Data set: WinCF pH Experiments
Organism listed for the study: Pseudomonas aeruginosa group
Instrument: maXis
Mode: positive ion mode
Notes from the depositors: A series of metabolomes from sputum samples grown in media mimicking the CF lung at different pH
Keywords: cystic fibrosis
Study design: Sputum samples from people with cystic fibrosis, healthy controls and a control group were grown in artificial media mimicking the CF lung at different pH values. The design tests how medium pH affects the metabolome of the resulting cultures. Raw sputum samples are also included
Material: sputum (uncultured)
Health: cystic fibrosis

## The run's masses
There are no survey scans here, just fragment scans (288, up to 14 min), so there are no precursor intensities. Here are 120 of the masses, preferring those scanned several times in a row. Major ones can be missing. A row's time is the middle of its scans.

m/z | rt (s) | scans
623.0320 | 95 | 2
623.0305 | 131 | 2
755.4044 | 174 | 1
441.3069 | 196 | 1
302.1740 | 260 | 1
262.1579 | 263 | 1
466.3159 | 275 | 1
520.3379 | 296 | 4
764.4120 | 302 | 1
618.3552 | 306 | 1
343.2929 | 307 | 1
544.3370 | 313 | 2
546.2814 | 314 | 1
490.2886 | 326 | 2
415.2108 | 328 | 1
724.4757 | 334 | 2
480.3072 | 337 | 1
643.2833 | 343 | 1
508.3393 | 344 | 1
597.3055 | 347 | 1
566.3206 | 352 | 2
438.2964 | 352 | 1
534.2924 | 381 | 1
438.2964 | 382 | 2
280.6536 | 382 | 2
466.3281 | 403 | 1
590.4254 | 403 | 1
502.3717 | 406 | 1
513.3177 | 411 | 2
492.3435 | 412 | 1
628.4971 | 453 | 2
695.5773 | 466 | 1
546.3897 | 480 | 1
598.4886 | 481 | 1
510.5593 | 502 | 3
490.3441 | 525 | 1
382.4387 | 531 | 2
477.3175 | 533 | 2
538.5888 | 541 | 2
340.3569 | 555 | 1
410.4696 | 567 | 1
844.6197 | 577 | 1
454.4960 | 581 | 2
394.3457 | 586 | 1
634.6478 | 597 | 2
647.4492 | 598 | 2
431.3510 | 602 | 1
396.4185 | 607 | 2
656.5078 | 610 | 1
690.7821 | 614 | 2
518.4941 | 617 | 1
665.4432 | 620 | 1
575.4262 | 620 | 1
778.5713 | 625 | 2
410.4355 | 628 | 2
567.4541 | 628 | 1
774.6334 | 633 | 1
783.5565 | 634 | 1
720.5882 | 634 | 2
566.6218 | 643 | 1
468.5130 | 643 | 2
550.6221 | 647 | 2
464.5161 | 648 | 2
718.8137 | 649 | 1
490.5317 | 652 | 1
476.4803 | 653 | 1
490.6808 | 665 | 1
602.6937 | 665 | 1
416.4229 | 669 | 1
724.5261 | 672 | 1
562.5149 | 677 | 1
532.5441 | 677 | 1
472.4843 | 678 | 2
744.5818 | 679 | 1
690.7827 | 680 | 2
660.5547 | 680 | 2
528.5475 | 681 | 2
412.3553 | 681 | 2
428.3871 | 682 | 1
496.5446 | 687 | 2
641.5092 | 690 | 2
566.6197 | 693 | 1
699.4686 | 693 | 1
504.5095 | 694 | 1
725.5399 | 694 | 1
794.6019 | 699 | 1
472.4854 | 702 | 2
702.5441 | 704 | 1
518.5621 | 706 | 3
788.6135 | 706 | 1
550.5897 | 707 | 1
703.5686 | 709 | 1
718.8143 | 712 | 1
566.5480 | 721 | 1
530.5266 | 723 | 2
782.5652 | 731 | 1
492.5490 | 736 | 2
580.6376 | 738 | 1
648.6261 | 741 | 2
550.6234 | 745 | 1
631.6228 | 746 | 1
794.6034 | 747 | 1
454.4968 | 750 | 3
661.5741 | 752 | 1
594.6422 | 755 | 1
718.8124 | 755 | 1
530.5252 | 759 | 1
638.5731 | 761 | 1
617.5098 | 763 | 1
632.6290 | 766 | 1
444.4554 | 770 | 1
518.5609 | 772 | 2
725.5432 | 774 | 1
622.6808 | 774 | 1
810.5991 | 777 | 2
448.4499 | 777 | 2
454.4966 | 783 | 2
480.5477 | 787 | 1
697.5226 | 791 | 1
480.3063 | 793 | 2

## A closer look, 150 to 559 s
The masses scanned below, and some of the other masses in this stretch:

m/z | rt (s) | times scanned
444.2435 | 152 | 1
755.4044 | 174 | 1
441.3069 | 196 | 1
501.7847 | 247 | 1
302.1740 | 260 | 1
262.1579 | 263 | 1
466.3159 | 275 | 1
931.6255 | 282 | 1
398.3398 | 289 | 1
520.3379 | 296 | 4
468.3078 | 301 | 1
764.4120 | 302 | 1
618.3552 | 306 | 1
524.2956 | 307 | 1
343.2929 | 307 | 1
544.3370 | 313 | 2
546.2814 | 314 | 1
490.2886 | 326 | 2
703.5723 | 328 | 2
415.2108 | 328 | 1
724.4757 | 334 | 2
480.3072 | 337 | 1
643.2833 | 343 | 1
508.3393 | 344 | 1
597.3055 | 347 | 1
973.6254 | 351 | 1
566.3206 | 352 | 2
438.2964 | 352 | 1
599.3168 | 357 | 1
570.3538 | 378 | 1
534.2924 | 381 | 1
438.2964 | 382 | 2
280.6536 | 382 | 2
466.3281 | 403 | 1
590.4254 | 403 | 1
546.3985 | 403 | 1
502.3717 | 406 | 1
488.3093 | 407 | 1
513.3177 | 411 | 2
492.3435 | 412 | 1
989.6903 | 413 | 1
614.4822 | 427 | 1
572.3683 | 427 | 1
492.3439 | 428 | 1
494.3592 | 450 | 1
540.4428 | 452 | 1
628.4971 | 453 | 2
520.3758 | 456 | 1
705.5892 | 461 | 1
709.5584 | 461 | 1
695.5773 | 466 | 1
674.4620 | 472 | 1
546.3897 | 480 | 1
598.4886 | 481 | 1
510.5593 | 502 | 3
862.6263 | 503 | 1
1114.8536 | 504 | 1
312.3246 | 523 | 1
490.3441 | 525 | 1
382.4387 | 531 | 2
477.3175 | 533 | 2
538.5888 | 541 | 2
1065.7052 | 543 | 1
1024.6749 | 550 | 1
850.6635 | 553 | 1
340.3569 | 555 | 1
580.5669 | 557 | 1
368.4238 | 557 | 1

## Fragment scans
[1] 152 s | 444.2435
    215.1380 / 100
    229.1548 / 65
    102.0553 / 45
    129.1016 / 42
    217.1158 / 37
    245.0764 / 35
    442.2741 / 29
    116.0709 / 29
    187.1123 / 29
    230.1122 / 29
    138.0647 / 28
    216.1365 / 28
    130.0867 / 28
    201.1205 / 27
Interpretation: Fragments with one fitting formula: 130.0867 C6H12NO2+, 116.0709 C5H10NO2+, 102.0553 C4H8NO2+. No formula scored well. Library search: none.

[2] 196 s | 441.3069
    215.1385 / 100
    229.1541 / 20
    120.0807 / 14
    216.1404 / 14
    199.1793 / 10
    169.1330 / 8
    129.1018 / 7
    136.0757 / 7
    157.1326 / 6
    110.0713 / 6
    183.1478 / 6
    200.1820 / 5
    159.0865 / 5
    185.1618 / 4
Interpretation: Fragments with one fitting formula: 120.0807 C8H10N+. Formula candidates: C22H41N4O5+ 0.08. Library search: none.

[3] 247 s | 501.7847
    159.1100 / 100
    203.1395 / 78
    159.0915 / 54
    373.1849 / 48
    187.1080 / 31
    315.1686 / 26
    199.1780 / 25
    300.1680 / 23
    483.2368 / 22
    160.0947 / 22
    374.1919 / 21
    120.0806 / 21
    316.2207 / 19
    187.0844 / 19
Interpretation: Fragments with one fitting formula: 159.0915 C10H11N2+, 120.0806 C8H10N+. No formula scored well. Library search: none.

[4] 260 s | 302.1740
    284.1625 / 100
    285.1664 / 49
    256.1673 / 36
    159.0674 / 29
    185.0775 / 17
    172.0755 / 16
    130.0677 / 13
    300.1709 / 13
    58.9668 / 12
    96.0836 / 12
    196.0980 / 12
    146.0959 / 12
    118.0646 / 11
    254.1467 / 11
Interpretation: Losses from the precursor: H2O to 284.1625, CH2O2 to 256.1673. Assigned ions: 284.1625 C18H22NO2+, 172.0755 C11H10NO+, 146.0959 C10H12N+, 118.0646 C8H8N+. Best ion formula, uncertain: C18H24NO3+.

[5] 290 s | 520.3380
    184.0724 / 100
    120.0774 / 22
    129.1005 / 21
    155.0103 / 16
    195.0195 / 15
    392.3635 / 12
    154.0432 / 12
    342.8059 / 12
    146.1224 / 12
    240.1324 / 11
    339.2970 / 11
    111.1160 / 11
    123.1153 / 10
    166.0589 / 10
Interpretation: Assigned product ions: 195.0195 C9H8O3P+, 155.0103 C3H8O5P+, 111.1160 C8H15+. Best ion formula, uncertain: C26H51NO7P+. (p = 0.60) Class: Glycerophospholipids.

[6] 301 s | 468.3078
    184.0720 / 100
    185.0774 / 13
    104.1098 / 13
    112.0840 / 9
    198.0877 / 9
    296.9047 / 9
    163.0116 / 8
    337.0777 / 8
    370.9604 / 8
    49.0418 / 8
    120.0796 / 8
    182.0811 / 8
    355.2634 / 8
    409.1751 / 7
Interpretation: Assigned product ions: 198.0877 C6H17NO4P+, 182.0811 C9H12NO3+, 120.0796 C8H10N+. Composition C22H47NO7P+; not identified further. (p = 0.99) Class: Glycerophospholipids.

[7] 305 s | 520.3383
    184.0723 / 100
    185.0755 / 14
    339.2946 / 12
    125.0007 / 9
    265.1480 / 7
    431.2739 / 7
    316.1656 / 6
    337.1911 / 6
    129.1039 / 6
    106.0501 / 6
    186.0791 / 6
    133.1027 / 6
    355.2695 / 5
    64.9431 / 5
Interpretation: A weak lead: LPC 18:2, C26H50NO7P, [M+H]+. This scan alone may not settle the call. (p = 0.53)

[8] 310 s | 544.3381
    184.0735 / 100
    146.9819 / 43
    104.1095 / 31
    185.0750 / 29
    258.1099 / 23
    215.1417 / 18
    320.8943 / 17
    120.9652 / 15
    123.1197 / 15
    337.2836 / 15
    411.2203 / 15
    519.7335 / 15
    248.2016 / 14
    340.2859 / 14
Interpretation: Best ion formula, uncertain: C28H51NO7P+. This scan alone may not settle the call.

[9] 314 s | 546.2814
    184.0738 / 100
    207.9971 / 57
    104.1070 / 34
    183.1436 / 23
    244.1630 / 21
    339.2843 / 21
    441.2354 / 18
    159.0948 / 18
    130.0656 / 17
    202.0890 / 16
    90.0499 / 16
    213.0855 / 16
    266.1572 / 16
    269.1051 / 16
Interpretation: Best ion formula, uncertain: C26H45NO9P+. The call may need more than this one scan. (p = 0.61)

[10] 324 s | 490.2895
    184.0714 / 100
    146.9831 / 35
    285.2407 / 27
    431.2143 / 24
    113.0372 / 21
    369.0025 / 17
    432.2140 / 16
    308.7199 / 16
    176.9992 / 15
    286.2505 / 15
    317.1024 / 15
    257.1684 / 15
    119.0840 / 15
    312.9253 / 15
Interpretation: Losses from the precursor: C3H9N to 431.2143. Assigned product ions: 431.2143 C19H37NaO7P+, 285.2407 C17H33O3+, 146.9831 C4H4O4P+. Best ion formula, uncertain: C22H46NNaO7P+.

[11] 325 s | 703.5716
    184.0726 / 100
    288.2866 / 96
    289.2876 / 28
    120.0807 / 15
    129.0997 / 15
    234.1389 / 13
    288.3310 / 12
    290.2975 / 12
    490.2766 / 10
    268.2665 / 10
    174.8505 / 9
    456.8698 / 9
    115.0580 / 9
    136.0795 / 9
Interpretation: SM 34:1;O2, C39H79N2O6P, [M+H]+; sphingomyelin by its class-specific fragments.

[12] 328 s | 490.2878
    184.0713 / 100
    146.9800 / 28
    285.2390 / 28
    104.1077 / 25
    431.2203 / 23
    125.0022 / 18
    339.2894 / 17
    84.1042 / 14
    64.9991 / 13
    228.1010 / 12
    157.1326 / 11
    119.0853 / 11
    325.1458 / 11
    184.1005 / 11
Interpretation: Fragments with one fitting formula: 119.0853 C9H11+, 104.1077 C5H14NO+. No formula scored well. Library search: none.

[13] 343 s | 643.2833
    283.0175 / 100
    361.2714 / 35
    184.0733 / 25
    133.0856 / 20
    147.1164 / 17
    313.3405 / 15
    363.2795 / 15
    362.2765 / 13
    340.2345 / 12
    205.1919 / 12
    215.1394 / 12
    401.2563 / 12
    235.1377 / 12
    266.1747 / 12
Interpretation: A weak lead: LPI 20:4, C29H49O12P, [M+Na]+. This scan alone may not settle the call. (p = 0.69)

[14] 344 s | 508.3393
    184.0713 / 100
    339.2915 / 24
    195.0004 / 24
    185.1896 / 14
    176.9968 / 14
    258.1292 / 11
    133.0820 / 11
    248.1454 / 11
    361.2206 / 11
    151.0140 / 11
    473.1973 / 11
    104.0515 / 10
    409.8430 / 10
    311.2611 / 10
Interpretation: No formula scored well. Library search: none.

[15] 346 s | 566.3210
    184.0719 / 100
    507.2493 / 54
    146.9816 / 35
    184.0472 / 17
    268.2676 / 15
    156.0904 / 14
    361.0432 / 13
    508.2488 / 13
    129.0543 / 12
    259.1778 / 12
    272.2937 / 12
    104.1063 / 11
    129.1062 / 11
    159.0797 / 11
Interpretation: Losses from the precursor: C3H9N to 507.2493. Fragment formulas: 507.2493 C25H41NaO7P+, 272.2937 C17H38NO+, 146.9816 C2H5NaO4P+, 129.0543 C6H9O3+. Best ion formula, uncertain: C28H50NNaO7P+. (p = 0.81) Class: Glycerophospholipids.

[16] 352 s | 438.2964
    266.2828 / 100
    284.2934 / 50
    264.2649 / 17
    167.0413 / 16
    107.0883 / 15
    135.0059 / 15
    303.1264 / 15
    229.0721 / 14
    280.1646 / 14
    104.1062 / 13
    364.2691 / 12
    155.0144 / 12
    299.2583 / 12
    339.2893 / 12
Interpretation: Best ion formula, uncertain: C21H45NO6P+. This scan alone may not settle the call.

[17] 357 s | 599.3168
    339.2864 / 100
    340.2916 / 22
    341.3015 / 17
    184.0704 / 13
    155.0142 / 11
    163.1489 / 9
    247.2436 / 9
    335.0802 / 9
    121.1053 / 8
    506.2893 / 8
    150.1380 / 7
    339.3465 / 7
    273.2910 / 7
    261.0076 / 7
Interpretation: Best ion formula, uncertain: C27H52O12P+. This scan alone may not settle the call.

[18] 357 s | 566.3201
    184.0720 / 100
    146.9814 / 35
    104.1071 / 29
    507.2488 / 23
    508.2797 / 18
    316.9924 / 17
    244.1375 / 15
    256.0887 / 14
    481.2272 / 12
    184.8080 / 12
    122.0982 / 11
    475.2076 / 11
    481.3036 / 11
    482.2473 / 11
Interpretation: Best ion formula, uncertain: C28H50NNaO7P+. Another ion of the same compound would help confirm this. (p = 0.82)

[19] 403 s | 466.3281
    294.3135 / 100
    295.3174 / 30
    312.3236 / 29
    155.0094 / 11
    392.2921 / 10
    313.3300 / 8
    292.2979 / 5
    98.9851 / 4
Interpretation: Probably LPE O-18:1, C23H48NO6P, as [M+H]+. This scan alone may not settle the call. (p = 0.70)

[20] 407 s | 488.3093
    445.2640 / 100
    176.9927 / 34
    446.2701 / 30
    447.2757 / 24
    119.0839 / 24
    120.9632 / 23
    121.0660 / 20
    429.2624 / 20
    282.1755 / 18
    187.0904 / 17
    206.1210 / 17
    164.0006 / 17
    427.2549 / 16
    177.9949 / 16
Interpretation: Elutes with scan 19, and the two masses fit one molecule, C23H48NO6P, as [M+H]+ there and [M+Na]+ here. That would make the ion C23H48NNaO6P+.

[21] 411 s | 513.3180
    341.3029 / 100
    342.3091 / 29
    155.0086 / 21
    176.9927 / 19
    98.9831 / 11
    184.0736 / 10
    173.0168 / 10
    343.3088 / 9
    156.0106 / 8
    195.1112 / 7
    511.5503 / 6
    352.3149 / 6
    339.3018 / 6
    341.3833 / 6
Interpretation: A weak lead: LPG 18:0, C24H49O9P, [M+H]+. This scan alone may not settle the call. (p = 0.70)

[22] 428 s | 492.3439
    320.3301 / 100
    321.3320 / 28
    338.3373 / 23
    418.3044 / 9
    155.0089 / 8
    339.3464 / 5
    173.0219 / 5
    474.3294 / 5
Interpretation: A weak lead: LPE O-20:2, C25H50NO6P, [M+H]+. This scan alone may not settle the call. (p = 0.59)

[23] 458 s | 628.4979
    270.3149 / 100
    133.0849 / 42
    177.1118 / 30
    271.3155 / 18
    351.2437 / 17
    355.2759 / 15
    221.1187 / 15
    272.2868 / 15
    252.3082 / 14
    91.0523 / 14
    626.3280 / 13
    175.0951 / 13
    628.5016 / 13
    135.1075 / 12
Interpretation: Assigned product ions: 270.3149 C18H40N+, 177.1118 C8H17O4+, 175.0951 C8H15O4+, 133.0849 C6H13O3+. Best ion formula, uncertain: C32H70NO10+.

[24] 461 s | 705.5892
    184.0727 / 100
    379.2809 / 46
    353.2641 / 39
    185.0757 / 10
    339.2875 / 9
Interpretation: Fragments are those of a sphingomyelin. Mass fits SM 34:0;O2, C39H81N2O6P, as [M+H]+.

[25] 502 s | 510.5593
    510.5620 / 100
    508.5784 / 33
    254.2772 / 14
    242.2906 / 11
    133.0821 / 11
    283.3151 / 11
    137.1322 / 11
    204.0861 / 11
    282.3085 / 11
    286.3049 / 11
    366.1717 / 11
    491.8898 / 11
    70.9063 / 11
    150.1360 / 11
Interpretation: Best ion formula, uncertain: C34H72NO+. This scan alone may not settle the call. Some main peaks are unassigned, so the spectrum may be mixed.

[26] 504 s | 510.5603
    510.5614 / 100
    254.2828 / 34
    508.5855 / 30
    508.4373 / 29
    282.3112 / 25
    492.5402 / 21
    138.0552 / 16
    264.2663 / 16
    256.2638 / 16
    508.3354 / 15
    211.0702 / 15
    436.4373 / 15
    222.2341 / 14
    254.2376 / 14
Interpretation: Assigned ions: 256.2638 C16H34NO+, 254.2828 C17H36N+. Best ion formula, uncertain: C34H72NO+. Some main peaks are unassigned, so the spectrum may be mixed.

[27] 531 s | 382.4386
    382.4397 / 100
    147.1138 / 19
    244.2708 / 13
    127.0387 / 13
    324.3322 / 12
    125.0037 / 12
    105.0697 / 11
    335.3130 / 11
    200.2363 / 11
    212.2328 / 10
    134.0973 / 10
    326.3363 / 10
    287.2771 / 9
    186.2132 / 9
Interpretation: Best ion formula, uncertain: C26H56N+. This scan alone may not settle the call.

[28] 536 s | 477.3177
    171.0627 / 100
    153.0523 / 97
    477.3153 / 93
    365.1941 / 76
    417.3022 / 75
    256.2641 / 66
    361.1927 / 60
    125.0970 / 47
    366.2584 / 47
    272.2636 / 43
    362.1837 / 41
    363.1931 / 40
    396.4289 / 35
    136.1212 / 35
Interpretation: Best ion formula, uncertain: C26H46NaO6+. This scan alone may not settle the call.

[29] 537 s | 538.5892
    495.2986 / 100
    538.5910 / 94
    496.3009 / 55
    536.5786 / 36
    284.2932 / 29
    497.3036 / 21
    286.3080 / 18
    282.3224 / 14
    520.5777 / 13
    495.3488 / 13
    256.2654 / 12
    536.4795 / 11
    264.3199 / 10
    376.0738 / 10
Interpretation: Losses from the precursor: H2O to 520.5777. Best ion formula, uncertain: C36H76NO+. This scan alone may not settle the call.

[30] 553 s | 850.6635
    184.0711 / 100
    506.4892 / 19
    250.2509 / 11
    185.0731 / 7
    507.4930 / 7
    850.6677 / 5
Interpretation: Best ion formula, uncertain: C48H94NNaO7P+. Another ion of the same compound would help confirm this. (p = 0.73)

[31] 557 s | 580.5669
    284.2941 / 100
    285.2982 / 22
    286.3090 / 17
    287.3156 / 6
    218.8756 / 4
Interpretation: Peaks explained: 286.3090 C18H40NO+, 284.2941 C18H38NO+. Best ion formula, uncertain: C37H74NO3+. (p = 0.58)

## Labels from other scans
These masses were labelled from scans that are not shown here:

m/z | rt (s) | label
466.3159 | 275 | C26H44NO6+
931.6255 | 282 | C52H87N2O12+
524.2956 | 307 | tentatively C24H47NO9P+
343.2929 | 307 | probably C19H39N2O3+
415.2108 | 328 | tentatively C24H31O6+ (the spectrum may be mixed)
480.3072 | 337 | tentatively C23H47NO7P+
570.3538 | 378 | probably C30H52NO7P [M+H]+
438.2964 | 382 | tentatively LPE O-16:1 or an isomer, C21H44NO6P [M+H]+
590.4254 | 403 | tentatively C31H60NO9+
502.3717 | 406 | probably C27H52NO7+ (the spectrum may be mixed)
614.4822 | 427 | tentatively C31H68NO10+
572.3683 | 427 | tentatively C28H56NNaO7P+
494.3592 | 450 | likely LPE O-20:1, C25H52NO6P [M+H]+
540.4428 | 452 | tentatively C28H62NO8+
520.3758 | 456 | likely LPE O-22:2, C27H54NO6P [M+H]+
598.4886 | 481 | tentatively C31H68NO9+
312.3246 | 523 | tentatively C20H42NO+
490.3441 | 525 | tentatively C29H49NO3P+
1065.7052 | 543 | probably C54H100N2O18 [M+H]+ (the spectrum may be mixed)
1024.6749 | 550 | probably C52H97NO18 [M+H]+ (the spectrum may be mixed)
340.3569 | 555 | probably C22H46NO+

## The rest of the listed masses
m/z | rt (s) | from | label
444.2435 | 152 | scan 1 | no label
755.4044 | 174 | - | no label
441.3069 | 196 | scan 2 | no label
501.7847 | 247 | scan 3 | no label
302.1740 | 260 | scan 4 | tentatively C18H24NO3+
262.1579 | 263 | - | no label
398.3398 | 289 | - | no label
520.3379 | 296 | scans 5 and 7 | tentatively LPC 18:2, C26H50NO7P [M+H]+
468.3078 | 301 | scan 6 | C22H47NO7P+
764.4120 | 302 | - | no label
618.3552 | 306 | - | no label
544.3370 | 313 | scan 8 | tentatively C28H51NO7P+
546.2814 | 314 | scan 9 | tentatively C26H45NO9P+
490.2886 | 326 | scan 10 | tentatively C22H46NNaO7P+
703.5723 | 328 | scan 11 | SM 34:1;O2, C39H79N2O6P [M+H]+
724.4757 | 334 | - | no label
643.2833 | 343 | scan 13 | tentatively LPI 20:4, C29H49O12P [M+Na]+
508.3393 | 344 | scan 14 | no label
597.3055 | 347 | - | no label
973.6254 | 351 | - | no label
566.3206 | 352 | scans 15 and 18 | tentatively C28H50NNaO7P+
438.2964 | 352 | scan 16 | tentatively C21H45NO6P+
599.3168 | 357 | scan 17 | tentatively C27H52O12P+
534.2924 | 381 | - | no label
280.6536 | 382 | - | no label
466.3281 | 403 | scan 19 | likely LPE O-18:1, C23H48NO6P [M+H]+
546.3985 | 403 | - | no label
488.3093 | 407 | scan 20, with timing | probably [M+Na]+ of the molecule that gives 466.3281 (likely LPE O-18:1)
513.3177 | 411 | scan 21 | tentatively LPG 18:0, C24H49O9P [M+H]+
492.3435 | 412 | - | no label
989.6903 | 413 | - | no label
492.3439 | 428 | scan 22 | tentatively LPE O-20:2, C25H50NO6P [M+H]+
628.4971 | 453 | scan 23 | tentatively C32H70NO10+
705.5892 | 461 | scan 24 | SM 34:0;O2, C39H81N2O6P [M+H]+
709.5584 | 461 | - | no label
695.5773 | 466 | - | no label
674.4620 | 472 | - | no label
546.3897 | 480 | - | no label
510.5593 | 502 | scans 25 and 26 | tentatively C34H72NO+ (the spectrum may be mixed)
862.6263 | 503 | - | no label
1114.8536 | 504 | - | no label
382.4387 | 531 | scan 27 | tentatively C26H56N+
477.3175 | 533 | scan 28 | tentatively C26H46NaO6+
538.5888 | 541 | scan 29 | tentatively C36H76NO+
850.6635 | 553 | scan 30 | tentatively C48H94NNaO7P+
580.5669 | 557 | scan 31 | tentatively C37H74NO3+
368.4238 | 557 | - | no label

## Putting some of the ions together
- At 403 s, 2 masses probably come from one molecule, likely LPE O-18:1 (C23H48NO6P): 466.3281 [M+H]+ and 488.3093 [M+Na]+.